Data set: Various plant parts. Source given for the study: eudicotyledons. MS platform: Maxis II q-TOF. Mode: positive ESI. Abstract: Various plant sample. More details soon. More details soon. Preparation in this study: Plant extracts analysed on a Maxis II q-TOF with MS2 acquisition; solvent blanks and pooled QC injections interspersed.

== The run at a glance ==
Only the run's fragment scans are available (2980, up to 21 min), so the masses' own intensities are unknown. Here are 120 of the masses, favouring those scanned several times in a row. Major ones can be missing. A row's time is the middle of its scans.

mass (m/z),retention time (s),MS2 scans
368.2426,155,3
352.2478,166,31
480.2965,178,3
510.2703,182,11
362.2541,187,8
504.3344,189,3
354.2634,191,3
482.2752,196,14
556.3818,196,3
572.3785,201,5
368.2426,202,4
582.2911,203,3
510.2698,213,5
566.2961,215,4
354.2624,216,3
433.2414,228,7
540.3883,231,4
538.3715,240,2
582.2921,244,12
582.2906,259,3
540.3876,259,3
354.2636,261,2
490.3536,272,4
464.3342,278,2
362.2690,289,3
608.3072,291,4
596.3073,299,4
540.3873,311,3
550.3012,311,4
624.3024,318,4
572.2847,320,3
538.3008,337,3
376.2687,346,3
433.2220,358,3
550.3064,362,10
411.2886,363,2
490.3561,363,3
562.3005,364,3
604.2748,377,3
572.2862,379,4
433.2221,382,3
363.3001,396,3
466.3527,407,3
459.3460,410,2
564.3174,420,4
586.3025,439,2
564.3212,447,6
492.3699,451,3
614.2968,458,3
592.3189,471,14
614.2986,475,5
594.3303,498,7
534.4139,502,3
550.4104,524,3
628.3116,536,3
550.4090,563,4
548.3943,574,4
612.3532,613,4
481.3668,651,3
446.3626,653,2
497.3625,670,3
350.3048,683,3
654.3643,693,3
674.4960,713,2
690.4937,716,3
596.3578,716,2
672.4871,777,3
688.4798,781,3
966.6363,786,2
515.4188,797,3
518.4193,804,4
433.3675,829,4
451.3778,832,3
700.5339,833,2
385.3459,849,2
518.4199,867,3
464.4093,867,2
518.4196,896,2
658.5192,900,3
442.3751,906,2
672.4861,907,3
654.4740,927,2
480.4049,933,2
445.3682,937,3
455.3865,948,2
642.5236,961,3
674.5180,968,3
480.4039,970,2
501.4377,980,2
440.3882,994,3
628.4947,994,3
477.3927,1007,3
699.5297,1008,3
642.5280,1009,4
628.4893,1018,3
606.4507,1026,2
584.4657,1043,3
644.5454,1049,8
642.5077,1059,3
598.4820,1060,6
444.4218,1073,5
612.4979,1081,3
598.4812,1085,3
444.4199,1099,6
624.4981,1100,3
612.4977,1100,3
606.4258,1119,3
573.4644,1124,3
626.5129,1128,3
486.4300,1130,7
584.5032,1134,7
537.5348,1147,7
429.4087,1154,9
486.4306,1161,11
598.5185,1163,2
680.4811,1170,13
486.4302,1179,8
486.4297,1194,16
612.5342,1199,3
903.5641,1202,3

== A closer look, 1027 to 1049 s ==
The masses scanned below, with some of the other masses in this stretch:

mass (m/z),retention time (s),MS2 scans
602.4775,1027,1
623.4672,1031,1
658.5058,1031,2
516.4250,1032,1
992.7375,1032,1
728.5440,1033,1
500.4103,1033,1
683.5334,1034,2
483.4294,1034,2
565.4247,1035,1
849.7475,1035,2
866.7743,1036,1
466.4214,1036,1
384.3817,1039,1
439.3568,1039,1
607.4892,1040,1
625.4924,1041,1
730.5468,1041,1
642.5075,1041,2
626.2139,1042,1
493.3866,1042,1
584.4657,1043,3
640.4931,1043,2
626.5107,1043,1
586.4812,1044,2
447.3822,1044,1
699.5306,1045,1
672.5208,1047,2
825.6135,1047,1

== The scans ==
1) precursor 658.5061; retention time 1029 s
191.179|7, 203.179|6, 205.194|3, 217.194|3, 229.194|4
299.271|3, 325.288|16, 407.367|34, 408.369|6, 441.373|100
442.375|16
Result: Likely formula C40H64O6 ([M+NH4]+, ion C40H68NO6+). (p = 0.94).
Peak formulas, by exact mass: 229.194 C17H25+ | 325.288 C24H37+ | 407.367 C30H47+ | 441.373 C30H49O2+

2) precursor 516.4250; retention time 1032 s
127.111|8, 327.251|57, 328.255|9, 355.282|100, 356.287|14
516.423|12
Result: Likely formula C29H54O6 ([M+NH4]+, ion C29H58NO6+). (p = 0.99). Class: Glycerolipids.
Peak formulas, by exact mass: 127.111 C8H15O+ | 327.251 C19H35O4+ | 355.282 C21H39O4+ | 516.423 C29H58NO6+ (precursor)

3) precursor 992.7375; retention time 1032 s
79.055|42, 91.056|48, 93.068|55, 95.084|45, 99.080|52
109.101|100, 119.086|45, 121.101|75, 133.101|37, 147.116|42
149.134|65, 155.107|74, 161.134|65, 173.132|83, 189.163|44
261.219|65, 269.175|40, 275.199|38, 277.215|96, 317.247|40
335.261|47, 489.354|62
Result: Small ions: 79.055 C6H7+.

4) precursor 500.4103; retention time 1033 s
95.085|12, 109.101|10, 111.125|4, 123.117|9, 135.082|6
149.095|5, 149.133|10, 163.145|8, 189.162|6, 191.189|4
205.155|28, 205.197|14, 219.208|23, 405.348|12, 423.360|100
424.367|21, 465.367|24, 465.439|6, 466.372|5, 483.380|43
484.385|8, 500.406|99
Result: Likely formula C32H50O3 ([M+NH4]+, ion C32H54NO3+). A better scan would help confirm this. (p = 0.92).
Peak formulas, by exact mass: 95.085 C7H11+ | 109.101 C8H13+ | 135.082 C9H11O+ | 149.095 C10H13O+ | 205.197 C15H25+ | 219.208 C16H27+ | 405.348 C30H45+ | 423.360 C30H47O+ (loss of C2H7NO2) | 465.367 C32H49O2+ (loss of H2O + NH3) | 483.380 C32H51O3+ (loss of NH3) | 500.406 C32H54NO3+ (precursor)

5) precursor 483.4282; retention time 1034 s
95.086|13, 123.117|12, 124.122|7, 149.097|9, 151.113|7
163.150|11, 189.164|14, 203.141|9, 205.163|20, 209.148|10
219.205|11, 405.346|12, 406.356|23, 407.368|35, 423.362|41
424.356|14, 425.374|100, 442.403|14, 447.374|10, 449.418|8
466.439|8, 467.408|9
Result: Ion formula probably C32H55N2O+. A better scan would help confirm this. (p = 0.73).
Peak formulas, by exact mass: 95.086 C7H11+ | 149.097 C10H13O+ | 151.113 C10H15O+ | 203.141 C14H19O+ | 405.346 C30H45+ | 407.368 C30H47+ (loss of C2H8N2O) | 423.362 C30H47O+ (loss of C2H8N2) | 424.356 C29H46NO+ (loss of C3H9N) | 425.374 C30H49O+ (loss of C2H6N2) | 442.403 C30H52NO+ (loss of C2H3N)

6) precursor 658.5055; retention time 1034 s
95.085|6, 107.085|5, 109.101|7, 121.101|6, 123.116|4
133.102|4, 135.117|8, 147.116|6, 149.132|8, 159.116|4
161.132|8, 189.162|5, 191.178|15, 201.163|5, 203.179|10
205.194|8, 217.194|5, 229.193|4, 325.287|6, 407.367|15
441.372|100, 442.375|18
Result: Likely formula C40H64O6 ([M+NH4]+, ion C40H68NO6+). (p = 0.95).
Peak formulas, by exact mass: 95.085 C7H11+ | 107.085 C8H11+ | 109.101 C8H13+ | 133.102 C10H13+ | 147.116 C11H15+ | 159.116 C12H15+ | 201.163 C15H21+ | 205.194 C15H25+ | 217.194 C16H25+ | 229.193 C17H25+ | 325.287 C24H37+ | 407.367 C30H47+ | 441.372 C30H49O2+

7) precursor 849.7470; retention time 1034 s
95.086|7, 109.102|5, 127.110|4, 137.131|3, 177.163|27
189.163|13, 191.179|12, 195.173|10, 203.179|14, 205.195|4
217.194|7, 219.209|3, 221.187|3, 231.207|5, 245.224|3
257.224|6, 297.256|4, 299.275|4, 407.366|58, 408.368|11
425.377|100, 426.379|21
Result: The ion at 425.377 would be the monomer if this is a proton-bound dimer. Small ions: 109.102 C8H13+, 95.086 C7H11+.

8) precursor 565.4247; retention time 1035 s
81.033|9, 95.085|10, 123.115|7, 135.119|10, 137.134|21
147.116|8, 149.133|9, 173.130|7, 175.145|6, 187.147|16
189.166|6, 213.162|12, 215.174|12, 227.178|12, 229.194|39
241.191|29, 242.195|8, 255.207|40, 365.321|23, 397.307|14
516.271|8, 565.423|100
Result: Ion formula probably C37H57O4+. (p = 0.80).
Peak formulas, by exact mass: 81.033 C5H5O+ | 95.085 C7H11+ | 137.134 C10H17+ | 147.116 C11H15+ | 187.147 C14H19+ | 213.162 C16H21+ | 227.178 C17H23+ | 229.194 C17H25+ | 255.207 C19H27+ | 365.321 C27H41+ | 397.307 C27H41O2+ | 565.423 C37H57O4+ (precursor)

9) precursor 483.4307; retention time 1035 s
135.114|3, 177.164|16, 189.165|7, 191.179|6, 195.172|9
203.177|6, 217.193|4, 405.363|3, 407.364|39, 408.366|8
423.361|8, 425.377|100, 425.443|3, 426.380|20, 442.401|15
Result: Ion formula probably C32H55N2O+. (p = 0.55).
Peak formulas, by exact mass: 177.164 C13H21+ | 195.172 C13H23O+ | 407.364 C30H47+ (loss of C2H8N2O) | 423.361 C30H47O+ (loss of C2H8N2) | 425.377 C30H49O+ (loss of C2H6N2) | 442.401 C30H52NO+ (loss of C2H3N)

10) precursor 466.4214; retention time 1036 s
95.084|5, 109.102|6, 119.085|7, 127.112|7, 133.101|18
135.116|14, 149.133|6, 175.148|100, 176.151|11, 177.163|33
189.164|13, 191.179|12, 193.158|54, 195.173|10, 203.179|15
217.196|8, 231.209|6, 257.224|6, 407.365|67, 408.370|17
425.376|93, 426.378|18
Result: Ion formula probably C27H57NNaO3+. Another ion of the same compound would help confirm this. (p = 0.86).
Peak formulas, by exact mass: 109.102 C8H13+ | 119.085 C9H11+ | 127.112 C8H15O+ | 133.101 C10H13+ | 175.148 C13H19+ | 217.196 C16H25+

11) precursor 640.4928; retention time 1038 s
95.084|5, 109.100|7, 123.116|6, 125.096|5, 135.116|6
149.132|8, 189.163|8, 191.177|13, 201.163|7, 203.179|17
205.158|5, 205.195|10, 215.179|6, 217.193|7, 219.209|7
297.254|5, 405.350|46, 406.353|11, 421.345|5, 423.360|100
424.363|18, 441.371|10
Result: Likely formula C40H62O5 ([M+NH4]+, ion C40H66NO5+). (p = 0.85). Class: Prenol lipids.
Peak formulas, by exact mass: 95.084 C7H11+ | 109.100 C8H13+ | 125.096 C8H13O+ | 201.163 C15H21+ | 205.158 C14H21O+ | 205.195 C15H25+ | 215.179 C16H23+ | 217.193 C16H25+ | 219.209 C16H27+ | 297.254 C22H33+ | 405.350 C30H45+ | 421.345 C30H45O+ | 423.360 C30H47O+ | 441.371 C30H49O2+

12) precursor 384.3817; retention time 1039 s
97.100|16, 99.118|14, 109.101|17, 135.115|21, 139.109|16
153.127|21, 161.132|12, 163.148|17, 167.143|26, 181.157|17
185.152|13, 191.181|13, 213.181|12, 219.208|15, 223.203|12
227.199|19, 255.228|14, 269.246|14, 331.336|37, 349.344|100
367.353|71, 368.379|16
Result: Likely formula C24H46O2 ([M+NH4]+, ion C24H50NO2+). (p = 0.76).
Peak formulas, by exact mass: 97.100 C7H13+ | 99.118 C7H15+ | 109.101 C8H13+ | 153.127 C10H17O+ | 167.143 C11H19O+ | 181.157 C12H21O+ | 185.152 C11H21O2+ | 227.199 C14H27O2+ | 269.246 C17H33O2+ | 331.336 C24H43+ (loss of 2 H2O + NH3) | 349.344 C24H45O+ (loss of H2O + NH3) | 367.353 C24H47O2+ (loss of NH3)

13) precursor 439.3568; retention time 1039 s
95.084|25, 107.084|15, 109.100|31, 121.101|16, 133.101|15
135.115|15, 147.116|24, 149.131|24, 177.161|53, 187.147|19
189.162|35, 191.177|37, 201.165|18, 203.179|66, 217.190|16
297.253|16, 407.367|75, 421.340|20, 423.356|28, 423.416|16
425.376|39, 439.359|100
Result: Composition C30H47O2+; not identified further. (p = 1.00). Class: Prenol lipids.
Peak formulas, by exact mass: 95.084 C7H11+ | 107.084 C8H11+ | 109.100 C8H13+ | 133.101 C10H13+ | 147.116 C11H15+ | 187.147 C14H19+ | 201.165 C15H21+ | 439.359 C30H47O2+ (precursor)

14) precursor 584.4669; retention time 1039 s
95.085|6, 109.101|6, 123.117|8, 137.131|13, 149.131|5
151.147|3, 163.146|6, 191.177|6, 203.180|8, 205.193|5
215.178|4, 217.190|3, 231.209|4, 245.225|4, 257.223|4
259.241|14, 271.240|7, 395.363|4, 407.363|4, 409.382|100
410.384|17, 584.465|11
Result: Likely formula C37H58O4 ([M+NH4]+, ion C37H62NO4+). (p = 0.84). Class: Prenol lipids.
Peak formulas, by exact mass: 95.085 C7H11+ | 109.101 C8H13+ | 137.131 C10H17+ | 205.193 C15H25+ | 231.209 C17H27+ | 259.241 C19H31+ | 271.240 C20H31+ | 395.363 C29H47+ | 409.382 C30H49+ | 584.465 C37H62NO4+ (precursor)

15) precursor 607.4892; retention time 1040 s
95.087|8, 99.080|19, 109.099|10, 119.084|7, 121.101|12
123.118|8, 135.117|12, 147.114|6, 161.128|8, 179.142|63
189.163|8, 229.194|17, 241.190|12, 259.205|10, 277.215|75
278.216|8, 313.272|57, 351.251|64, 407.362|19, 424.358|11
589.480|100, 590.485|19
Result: Ion formula probably C37H67O6+.
Peak formulas, by exact mass: 95.087 C7H11+ | 99.080 C6H11O+ | 109.099 C8H13+ | 119.084 C9H11+ | 179.142 C12H19O+ | 229.194 C17H25+ | 259.205 C18H27O+ | 277.215 C18H29O2+ | 313.272 C19H37O3+ | 351.251 C21H35O4+ | 589.480 C37H65O5+ (loss of H2O)

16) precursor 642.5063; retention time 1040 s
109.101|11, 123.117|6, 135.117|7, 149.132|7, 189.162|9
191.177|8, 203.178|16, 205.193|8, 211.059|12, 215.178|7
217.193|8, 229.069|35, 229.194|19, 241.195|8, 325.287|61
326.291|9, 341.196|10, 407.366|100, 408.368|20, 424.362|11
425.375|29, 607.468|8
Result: Likely formula C40H64O5 ([M+NH4]+, ion C40H68NO5+). (p = 0.95).
Peak formulas, by exact mass: 109.101 C8H13+ | 205.193 C15H25+ | 211.059 C10H11O5+ | 215.178 C16H23+ | 217.193 C16H25+ | 229.194 C17H25+ | 241.195 C18H25+ | 325.287 C24H37+ | 407.366 C30H47+ | 425.375 C30H49O+ | 607.468 C40H63O4+ (loss of H2O + NH3)

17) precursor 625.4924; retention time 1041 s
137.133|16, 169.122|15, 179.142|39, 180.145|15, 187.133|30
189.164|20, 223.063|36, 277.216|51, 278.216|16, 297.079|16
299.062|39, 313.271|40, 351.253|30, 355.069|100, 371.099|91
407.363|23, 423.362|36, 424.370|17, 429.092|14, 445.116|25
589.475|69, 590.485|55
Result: Ion formula probably C39H65N2O4+. Another ion of the same compound would help confirm this. (p = 0.83).
Peak formulas, by exact mass: 137.133 C10H17+ | 169.122 C10H17O2+ | 179.142 C12H19O+ | 187.133 C10H19O3+ | 277.216 C18H29O2+ | 313.271 C19H37O3+ | 351.253 C21H35O4+ | 589.475 C39H61N2O2+ (loss of 2 H2O)

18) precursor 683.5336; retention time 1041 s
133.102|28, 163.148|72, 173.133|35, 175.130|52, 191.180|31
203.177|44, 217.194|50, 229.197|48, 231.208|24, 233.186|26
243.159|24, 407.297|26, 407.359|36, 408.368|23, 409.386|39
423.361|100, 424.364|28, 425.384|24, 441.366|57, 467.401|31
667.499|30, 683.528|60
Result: Composition C42H71N2O5+; not identified further. Another ion of the same compound would help confirm this. (p = 0.95).
Peak formulas, by exact mass: 133.102 C10H13+ | 173.133 C13H17+ | 217.194 C16H25+ | 229.197 C17H25+ | 233.186 C11H25N2O3+ | 243.159 C13H23O4+ | 407.297 C28H39O2+ | 407.359 C25H47N2O2+ | 409.386 C30H49+ | 441.366 C25H49N2O4+ | 467.401 C31H51N2O+ | 667.499 C41H67N2O5+ (loss of CH4) | 683.528 C42H71N2O5+ (precursor)

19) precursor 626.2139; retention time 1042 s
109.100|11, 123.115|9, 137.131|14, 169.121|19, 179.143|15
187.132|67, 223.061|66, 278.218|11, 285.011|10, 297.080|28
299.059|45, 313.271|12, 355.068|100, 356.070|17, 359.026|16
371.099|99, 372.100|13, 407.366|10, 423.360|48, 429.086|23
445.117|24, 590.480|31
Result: Reads as siloxane background ion. A better scan would help confirm this. (p = 0.93)

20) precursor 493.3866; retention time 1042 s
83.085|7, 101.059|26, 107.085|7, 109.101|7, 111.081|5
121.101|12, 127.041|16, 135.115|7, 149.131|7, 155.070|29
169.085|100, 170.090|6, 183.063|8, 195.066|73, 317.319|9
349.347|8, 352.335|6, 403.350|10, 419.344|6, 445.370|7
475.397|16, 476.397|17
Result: Ion formula probably C30H53O5+. (p = 0.52).
Peak formulas, by exact mass: 83.085 C6H11+ | 101.059 C5H9O2+ | 107.085 C8H11+ | 109.101 C8H13+ | 111.081 C7H11O+ | 155.070 C8H11O3+ | 169.085 C9H13O3+ | 183.063 C9H11O4+ | 195.066 C10H11O4+ | 317.319 C23H41+ | 349.347 C24H45O+ | 445.370 C29H49O3+ (loss of CH4O2)

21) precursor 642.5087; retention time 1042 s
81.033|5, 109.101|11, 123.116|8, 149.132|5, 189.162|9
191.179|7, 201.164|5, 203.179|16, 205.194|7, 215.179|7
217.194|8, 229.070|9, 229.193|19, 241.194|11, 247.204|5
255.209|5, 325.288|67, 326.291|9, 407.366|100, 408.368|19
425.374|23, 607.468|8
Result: Likely formula C40H64O5 ([M+NH4]+, ion C40H68NO5+). (p = 0.96).
Peak formulas, by exact mass: 81.033 C5H5O+ | 109.101 C8H13+ | 201.164 C15H21+ | 205.194 C15H25+ | 215.179 C16H23+ | 217.194 C16H25+ | 229.193 C17H25+ | 241.194 C18H25+ | 247.204 C17H27O+ | 255.209 C19H27+ | 325.288 C24H37+ | 407.366 C30H47+ | 425.374 C30H49O+ | 607.468 C40H63O4+ (loss of H2O + NH3)

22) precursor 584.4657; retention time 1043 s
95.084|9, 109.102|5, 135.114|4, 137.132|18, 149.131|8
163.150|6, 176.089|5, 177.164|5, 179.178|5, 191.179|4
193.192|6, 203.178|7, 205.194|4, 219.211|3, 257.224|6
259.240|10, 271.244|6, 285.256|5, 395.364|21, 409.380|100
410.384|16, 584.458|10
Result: Likely formula C37H58O4 ([M+NH4]+, ion C37H62NO4+). (p = 0.84). Class: Prenol lipids.
Peak formulas, by exact mass: 95.084 C7H11+ | 109.102 C8H13+ | 137.132 C10H17+ | 177.164 C13H21+ | 179.178 C13H23+ | 193.192 C14H25+ | 257.224 C19H29+ | 259.240 C19H31+ | 271.244 C20H31+ | 285.256 C21H33+ | 395.364 C29H47+ | 409.380 C30H49+

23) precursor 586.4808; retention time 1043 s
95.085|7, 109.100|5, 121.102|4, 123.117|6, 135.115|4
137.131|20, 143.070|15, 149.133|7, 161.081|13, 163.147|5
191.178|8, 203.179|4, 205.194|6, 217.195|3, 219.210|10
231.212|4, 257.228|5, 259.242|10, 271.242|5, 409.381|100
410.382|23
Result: Tentatively C=C(C)C1CCC2(C)CCC3(C)C(CCC4C5(C)CCC(OC(=O)CC(C)(C)CC(=O)O)C(C)(C)C5CCC43C)C12 or a related isomer (C37H60O4, [M+NH4]+). (p = 0.51). Class: Prenol lipids.
Peak formulas, by exact mass: 95.085 C7H11+ | 109.100 C8H13+ | 137.131 C10H17+ | 143.070 C7H11O3+ | 161.081 C7H13O4+ | 205.194 C15H25+ | 219.210 C16H27+ | 257.228 C19H29+ | 259.242 C19H31+ | 271.242 C20H31+ | 409.381 C30H49+
Chance of each structure for C37H60O4 [M+NH4]+: C=C(C)C1CCC2(C)CCC3(C)C(CCC4C5(C)CCC(OC(=O)CC(C)(C)CC(=O)O)C(C)(C)C5CCC43C)C12: 27% | other: 73%

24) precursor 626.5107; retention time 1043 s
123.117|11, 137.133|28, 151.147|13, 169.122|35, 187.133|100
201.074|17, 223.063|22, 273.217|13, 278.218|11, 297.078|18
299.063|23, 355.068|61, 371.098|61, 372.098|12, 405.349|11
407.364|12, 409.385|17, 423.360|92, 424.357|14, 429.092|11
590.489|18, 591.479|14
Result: Mass differences fit 2 H2O to 590.489.

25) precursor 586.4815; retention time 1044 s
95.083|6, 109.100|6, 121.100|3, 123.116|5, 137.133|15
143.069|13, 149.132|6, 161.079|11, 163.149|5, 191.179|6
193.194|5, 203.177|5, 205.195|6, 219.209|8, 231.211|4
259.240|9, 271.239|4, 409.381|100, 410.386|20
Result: Tentatively C=C(C)C1CCC2(C)CCC3(C)C(CCC4C5(C)CCC(OC(=O)CC(C)(C)CC(=O)O)C(C)(C)C5CCC43C)C12 or a related isomer (C37H60O4, [M+NH4]+). (p = 0.51). Class: Prenol lipids.
Peak formulas, by exact mass: 109.100 C8H13+ | 137.133 C10H17+ | 143.069 C7H11O3+ | 161.079 C7H13O4+ | 193.194 C14H25+ | 205.195 C15H25+ | 219.209 C16H27+ | 231.211 C17H27+ | 259.240 C19H31+ | 271.239 C20H31+ | 409.381 C30H49+
Chance of each structure for C37H60O4 [M+NH4]+: C=C(C)C1CCC2(C)CCC3(C)C(CCC4C5(C)CCC(OC(=O)CC(C)(C)CC(=O)O)C(C)(C)C5CCC43C)C12: 27% | other: 73%

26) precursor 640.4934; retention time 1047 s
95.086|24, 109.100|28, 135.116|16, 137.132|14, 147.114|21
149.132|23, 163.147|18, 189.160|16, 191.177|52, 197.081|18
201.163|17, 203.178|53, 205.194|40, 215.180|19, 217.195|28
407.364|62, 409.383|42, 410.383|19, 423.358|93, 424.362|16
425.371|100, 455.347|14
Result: Likely formula C40H62O5 ([M+NH4]+, ion C40H66NO5+). (p = 0.81).
Peak formulas, by exact mass: 95.086 C7H11+ | 109.100 C8H13+ | 137.132 C10H17+ | 197.081 C10H13O4+ | 201.163 C15H21+ | 205.194 C15H25+ | 215.180 C16H23+ | 217.195 C16H25+ | 407.364 C30H47+ | 409.383 C30H49+ | 423.358 C30H47O+ | 455.347 C30H47O3+

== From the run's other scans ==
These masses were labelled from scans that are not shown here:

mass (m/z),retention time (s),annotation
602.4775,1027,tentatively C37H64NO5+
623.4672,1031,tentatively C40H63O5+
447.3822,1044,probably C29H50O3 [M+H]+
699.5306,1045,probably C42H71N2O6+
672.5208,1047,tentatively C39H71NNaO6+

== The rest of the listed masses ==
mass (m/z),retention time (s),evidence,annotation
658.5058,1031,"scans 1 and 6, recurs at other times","probably C40H64O6 [M+NH4]+ (perhaps background, or a peak's tail)"
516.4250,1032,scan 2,probably C29H54O6 [M+NH4]+
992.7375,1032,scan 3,no label
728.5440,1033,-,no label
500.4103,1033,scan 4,probably C32H50O3 [M+NH4]+
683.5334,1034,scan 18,probably C42H71N2O5+
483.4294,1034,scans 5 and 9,tentatively C32H55N2O+
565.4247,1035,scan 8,tentatively C37H57O4+
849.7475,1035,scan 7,no label
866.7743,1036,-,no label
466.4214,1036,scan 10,tentatively C27H57NNaO3+
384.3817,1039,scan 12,probably C24H46O2 [M+NH4]+
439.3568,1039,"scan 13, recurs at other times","C30H47O2+ (perhaps background, or a peak's tail)"
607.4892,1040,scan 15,tentatively C37H67O6+
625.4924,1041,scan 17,tentatively C39H65N2O4+
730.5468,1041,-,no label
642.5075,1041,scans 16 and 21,probably C40H64O5 [M+NH4]+
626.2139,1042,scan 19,probably a siloxane background ion
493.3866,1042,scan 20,tentatively C30H53O5+
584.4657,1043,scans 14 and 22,probably C37H58O4 [M+NH4]+
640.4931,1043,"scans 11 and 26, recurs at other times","probably C40H62O5 [M+NH4]+ (perhaps background, or a peak's tail)"
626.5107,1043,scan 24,no label
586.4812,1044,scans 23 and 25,"tentatively C=C(C)C1CCC2(C)CCC3(C)C(CCC4C5(C)CCC(OC(=O)CC(C)(C)CC(=O)O)C(C)(C)C5CCC43C)C12 or an isomer, C37H60O4 [M+NH4]+"
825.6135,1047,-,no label